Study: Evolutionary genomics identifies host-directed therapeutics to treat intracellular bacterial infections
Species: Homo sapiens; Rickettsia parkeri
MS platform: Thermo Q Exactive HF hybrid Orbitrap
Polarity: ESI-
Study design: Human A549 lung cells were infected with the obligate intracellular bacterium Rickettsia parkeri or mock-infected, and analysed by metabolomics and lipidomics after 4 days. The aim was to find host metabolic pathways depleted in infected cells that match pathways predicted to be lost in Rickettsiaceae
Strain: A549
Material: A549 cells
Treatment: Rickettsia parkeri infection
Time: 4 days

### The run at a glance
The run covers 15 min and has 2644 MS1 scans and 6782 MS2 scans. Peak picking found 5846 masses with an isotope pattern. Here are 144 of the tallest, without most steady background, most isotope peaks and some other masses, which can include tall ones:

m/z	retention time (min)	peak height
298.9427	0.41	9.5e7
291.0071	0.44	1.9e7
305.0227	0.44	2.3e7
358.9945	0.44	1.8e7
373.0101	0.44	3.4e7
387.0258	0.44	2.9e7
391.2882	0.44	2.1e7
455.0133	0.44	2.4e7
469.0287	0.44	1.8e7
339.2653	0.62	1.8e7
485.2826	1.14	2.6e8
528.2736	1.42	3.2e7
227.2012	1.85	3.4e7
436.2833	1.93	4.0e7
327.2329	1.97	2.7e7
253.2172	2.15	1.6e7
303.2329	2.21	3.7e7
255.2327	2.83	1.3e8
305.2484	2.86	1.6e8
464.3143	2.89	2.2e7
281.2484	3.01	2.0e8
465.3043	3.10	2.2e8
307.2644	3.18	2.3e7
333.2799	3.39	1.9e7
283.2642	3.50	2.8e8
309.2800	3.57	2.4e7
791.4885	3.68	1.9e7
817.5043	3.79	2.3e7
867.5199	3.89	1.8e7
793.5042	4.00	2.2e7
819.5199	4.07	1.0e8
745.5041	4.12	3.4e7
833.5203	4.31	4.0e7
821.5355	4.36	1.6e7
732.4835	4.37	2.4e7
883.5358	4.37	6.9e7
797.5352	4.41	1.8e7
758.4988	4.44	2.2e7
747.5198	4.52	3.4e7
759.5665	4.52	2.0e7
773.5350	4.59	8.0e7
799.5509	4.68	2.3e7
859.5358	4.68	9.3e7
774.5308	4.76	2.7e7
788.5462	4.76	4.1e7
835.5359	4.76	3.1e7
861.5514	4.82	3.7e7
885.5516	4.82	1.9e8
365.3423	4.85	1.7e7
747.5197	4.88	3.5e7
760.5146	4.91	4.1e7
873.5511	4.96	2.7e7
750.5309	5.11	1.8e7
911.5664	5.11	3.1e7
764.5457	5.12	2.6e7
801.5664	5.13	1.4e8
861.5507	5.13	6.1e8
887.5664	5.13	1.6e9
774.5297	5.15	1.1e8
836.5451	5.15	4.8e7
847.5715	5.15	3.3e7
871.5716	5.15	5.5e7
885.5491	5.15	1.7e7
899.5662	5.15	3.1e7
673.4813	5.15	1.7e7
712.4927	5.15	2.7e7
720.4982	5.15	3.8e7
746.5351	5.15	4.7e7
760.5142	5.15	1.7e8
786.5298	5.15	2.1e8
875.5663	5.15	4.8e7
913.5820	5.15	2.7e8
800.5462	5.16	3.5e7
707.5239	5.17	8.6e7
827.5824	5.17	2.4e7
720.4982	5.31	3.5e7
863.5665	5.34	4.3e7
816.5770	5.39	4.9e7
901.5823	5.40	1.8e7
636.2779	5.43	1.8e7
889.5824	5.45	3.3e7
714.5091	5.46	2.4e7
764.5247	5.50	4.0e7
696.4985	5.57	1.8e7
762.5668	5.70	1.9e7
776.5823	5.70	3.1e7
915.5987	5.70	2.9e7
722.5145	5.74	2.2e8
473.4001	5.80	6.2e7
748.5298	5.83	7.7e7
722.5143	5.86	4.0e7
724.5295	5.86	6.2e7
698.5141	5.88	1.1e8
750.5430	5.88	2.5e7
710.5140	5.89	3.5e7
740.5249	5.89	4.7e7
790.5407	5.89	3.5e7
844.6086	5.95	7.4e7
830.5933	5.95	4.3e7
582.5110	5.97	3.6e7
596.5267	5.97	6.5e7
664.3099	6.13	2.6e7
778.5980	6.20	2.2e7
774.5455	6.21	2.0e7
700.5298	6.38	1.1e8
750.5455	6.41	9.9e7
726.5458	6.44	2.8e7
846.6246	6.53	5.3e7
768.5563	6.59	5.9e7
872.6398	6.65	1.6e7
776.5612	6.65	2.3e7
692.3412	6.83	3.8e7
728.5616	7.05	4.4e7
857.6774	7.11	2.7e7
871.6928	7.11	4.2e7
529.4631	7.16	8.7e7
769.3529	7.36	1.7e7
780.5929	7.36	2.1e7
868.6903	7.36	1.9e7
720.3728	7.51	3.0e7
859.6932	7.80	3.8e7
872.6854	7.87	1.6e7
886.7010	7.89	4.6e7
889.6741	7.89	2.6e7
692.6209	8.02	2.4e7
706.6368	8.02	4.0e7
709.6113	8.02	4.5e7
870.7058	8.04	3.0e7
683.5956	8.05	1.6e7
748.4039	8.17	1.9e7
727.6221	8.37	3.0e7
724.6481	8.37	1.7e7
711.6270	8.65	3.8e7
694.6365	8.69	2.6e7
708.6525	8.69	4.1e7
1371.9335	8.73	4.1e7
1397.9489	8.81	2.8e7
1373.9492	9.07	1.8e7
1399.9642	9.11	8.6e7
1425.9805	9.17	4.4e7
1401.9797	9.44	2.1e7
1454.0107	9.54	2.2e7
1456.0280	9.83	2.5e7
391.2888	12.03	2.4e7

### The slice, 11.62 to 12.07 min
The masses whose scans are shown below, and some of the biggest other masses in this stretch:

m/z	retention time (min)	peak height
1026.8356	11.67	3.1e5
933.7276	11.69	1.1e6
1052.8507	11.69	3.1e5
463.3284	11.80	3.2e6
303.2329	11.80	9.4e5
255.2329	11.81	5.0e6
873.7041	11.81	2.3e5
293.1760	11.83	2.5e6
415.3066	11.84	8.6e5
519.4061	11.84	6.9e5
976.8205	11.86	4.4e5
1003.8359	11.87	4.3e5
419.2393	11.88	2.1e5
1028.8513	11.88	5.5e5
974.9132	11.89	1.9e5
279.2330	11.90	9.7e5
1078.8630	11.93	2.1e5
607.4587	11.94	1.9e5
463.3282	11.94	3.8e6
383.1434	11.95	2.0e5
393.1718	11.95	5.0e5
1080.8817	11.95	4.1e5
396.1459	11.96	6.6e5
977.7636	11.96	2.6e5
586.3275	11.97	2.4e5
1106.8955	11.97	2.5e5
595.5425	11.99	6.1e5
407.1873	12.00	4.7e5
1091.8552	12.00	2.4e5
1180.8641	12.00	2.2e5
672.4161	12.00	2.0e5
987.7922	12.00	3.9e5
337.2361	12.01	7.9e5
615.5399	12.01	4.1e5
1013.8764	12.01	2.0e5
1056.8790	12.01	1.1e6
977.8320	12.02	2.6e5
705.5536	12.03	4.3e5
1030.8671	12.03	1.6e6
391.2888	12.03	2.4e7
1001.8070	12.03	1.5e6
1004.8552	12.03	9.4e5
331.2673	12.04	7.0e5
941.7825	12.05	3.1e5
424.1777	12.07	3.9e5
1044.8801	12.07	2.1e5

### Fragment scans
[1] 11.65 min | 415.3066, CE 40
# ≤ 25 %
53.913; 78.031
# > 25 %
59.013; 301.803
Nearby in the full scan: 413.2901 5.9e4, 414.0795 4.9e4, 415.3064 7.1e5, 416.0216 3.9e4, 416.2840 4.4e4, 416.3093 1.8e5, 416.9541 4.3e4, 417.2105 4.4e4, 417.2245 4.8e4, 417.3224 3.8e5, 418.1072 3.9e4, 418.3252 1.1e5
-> Ion formula probably C23H43O6-. A better scan would help confirm this.

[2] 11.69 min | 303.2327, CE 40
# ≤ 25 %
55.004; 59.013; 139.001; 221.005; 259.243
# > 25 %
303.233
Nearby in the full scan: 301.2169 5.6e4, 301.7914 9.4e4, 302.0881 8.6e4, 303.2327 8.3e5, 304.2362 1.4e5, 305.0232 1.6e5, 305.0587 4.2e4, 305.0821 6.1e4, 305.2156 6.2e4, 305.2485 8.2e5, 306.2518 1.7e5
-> Composition C20H31O2-; not identified further. A better scan would help confirm this.

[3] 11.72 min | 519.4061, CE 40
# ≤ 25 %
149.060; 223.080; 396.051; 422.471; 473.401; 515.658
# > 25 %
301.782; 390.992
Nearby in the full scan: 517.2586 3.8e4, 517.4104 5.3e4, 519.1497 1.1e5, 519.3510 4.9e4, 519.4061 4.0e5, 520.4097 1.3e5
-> Ion formula probably C32H55O5-. A better scan would help confirm this. Much of the strong signal is not assigned to this ion.

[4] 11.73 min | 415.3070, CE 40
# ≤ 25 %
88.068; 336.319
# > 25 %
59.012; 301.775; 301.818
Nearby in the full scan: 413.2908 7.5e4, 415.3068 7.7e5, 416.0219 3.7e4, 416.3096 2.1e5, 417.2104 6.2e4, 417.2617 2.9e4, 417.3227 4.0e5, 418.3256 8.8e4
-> Ion formula probably C23H43O6-.

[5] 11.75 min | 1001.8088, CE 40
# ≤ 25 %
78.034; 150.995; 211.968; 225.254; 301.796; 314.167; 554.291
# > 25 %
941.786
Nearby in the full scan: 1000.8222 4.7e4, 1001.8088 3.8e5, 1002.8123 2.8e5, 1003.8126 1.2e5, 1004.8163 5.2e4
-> Losses from the precursor: C2H4O2 to 941.786.

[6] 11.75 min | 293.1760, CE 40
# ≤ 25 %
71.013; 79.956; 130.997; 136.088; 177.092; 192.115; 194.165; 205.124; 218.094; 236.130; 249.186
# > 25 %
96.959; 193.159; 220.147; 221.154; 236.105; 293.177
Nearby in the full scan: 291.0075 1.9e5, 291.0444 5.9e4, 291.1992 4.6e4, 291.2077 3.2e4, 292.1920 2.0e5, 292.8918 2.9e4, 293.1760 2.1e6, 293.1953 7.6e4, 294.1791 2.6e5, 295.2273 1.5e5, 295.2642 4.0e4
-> Level 4: C17H25O4-.
Peak formulas, by exact mass:
71.013 = C3H3O2-
177.092 = C11H13O2- loss of C6H12O2
192.115 = C12H16O2-•
193.159 = C13H21O- loss of C4H4O3
205.124 = C13H17O2- loss of C4H8O2
220.147 = C14H20O2-•
221.154 = C14H21O2- loss of C3H4O2
236.105 = C13H16O4-•
249.186 = C16H25O2- loss of CO2
293.177 = precursor

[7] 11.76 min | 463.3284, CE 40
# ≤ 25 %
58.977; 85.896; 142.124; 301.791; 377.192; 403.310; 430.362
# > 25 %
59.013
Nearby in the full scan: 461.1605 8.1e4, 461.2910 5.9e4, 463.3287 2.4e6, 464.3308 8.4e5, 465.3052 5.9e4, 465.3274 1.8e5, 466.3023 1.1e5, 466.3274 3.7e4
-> Ion formula probably C24H47O8-. A better scan would help confirm this.

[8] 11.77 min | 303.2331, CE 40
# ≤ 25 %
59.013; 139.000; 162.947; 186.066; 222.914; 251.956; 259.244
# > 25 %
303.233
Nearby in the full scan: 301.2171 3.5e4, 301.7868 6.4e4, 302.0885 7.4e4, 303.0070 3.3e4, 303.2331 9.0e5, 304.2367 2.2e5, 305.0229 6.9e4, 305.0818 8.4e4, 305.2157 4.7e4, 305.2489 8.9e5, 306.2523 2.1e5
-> Ion formula probably C20H31O2-.

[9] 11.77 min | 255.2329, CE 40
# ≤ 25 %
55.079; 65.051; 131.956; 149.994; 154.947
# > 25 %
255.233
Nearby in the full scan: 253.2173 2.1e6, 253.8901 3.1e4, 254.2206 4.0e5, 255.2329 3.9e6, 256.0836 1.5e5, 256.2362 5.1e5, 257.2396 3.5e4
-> Ion formula probably C16H31O2-. A better scan would help confirm this.

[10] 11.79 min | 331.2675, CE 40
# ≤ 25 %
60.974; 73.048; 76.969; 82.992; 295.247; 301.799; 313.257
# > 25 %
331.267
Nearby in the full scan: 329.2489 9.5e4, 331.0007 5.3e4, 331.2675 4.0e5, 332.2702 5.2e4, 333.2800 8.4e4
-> Ion formula probably C19H39O2S-. A better scan would help confirm this. Estimated probability 0.71.
Peak formulas, by exact mass:
295.247 = C19H35S- loss of 2 H2O
313.257 = C19H37OS- loss of H2O
331.267 = precursor

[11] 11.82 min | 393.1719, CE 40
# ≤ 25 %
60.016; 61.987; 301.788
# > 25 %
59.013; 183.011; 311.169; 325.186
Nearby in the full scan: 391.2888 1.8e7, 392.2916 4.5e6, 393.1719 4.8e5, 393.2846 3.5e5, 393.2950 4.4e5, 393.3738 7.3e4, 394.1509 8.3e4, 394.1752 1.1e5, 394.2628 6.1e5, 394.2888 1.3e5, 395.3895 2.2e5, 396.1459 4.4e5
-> Ion formula probably C19H30NaO5S-. This ion alone may not settle the call. The spectrum may be mixed.

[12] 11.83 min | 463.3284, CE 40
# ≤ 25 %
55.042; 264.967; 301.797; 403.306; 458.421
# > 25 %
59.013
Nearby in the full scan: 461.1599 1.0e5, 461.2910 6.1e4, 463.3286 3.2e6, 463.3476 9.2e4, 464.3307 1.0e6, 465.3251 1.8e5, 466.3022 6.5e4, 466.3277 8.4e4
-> Ion formula probably C24H47O8-. A better scan would help confirm this.

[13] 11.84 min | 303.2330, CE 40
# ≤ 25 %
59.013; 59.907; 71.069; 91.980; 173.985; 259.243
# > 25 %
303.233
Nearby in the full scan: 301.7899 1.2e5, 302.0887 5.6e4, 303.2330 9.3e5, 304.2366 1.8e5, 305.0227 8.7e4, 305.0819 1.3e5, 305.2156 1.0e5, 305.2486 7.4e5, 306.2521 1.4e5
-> Likely formula C20H32O2 ([M-H]-, ion C20H31O2-).

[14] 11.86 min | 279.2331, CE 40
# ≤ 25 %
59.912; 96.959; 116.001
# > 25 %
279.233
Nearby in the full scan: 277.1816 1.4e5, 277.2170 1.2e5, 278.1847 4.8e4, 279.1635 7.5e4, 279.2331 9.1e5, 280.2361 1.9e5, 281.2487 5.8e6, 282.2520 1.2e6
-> Composition C18H31O2-; not identified further. A better scan would help confirm this.

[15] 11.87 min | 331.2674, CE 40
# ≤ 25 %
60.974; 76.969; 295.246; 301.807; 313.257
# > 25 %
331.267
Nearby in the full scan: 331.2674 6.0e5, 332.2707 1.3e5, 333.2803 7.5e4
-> Ion formula probably C19H39O2S-. A better scan would help confirm this. Estimated probability 0.71.
Peak formulas, by exact mass:
295.246 = C19H35S- loss of 2 H2O
313.257 = C19H37OS- loss of H2O
331.267 = precursor

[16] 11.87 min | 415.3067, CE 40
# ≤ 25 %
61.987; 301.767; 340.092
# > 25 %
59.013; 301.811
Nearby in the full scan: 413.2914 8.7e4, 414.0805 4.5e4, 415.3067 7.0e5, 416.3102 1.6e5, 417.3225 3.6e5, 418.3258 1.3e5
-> Ion formula probably C23H43O6-. A better scan would help confirm this.

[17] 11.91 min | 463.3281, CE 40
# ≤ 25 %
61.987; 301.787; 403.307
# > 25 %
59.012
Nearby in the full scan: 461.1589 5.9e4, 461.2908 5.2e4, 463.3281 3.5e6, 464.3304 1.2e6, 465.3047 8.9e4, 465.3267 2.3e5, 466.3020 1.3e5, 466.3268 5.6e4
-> Ion formula probably C24H47O8-. A better scan would help confirm this.

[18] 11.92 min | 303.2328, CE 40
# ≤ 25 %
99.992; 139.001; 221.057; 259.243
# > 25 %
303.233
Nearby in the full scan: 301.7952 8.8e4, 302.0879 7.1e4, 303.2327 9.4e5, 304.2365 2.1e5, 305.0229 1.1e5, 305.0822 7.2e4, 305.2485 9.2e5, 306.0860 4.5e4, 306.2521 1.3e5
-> Composition C20H31O2-; not identified further. A better scan would help confirm this.

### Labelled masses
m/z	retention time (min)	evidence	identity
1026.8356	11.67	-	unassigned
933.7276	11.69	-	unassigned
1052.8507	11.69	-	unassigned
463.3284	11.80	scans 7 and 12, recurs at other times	tentatively C24H47O8- (perhaps background, or a peak's tail)
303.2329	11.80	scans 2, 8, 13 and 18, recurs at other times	probably C20H32O2 [M-H]- (perhaps background, or a peak's tail)
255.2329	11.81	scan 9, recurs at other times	tentatively C16H31O2- (perhaps background, or a peak's tail)
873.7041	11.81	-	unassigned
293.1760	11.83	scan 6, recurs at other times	C17H25O4- (perhaps background, or a peak's tail)
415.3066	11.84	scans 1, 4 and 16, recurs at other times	tentatively C23H43O6- (perhaps background, or a peak's tail)
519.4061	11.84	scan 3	tentatively C32H55O5- (the spectrum may be mixed)
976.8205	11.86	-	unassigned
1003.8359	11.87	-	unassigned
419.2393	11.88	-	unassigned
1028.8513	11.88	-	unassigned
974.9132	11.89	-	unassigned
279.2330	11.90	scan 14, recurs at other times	probably C18H31O2- (perhaps background, or a peak's tail)
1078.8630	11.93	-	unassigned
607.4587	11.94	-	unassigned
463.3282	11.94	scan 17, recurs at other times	tentatively C24H47O8- (perhaps background, or a peak's tail)
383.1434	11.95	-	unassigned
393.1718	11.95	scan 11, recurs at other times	tentatively C19H30NaO5S- (the spectrum may be mixed) (perhaps background, or a peak's tail)
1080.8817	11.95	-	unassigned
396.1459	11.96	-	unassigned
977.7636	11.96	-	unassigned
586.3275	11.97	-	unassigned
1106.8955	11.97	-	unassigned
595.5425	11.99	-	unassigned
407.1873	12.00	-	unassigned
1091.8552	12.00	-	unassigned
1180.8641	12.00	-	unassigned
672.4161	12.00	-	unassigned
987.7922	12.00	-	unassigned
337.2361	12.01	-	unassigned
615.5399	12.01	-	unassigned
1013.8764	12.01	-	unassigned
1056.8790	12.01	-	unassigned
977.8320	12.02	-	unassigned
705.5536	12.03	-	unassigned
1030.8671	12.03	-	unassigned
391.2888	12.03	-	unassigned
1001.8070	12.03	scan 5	unassigned
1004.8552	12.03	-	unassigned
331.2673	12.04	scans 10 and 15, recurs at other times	tentatively C19H39O2S- (perhaps background, or a peak's tail)
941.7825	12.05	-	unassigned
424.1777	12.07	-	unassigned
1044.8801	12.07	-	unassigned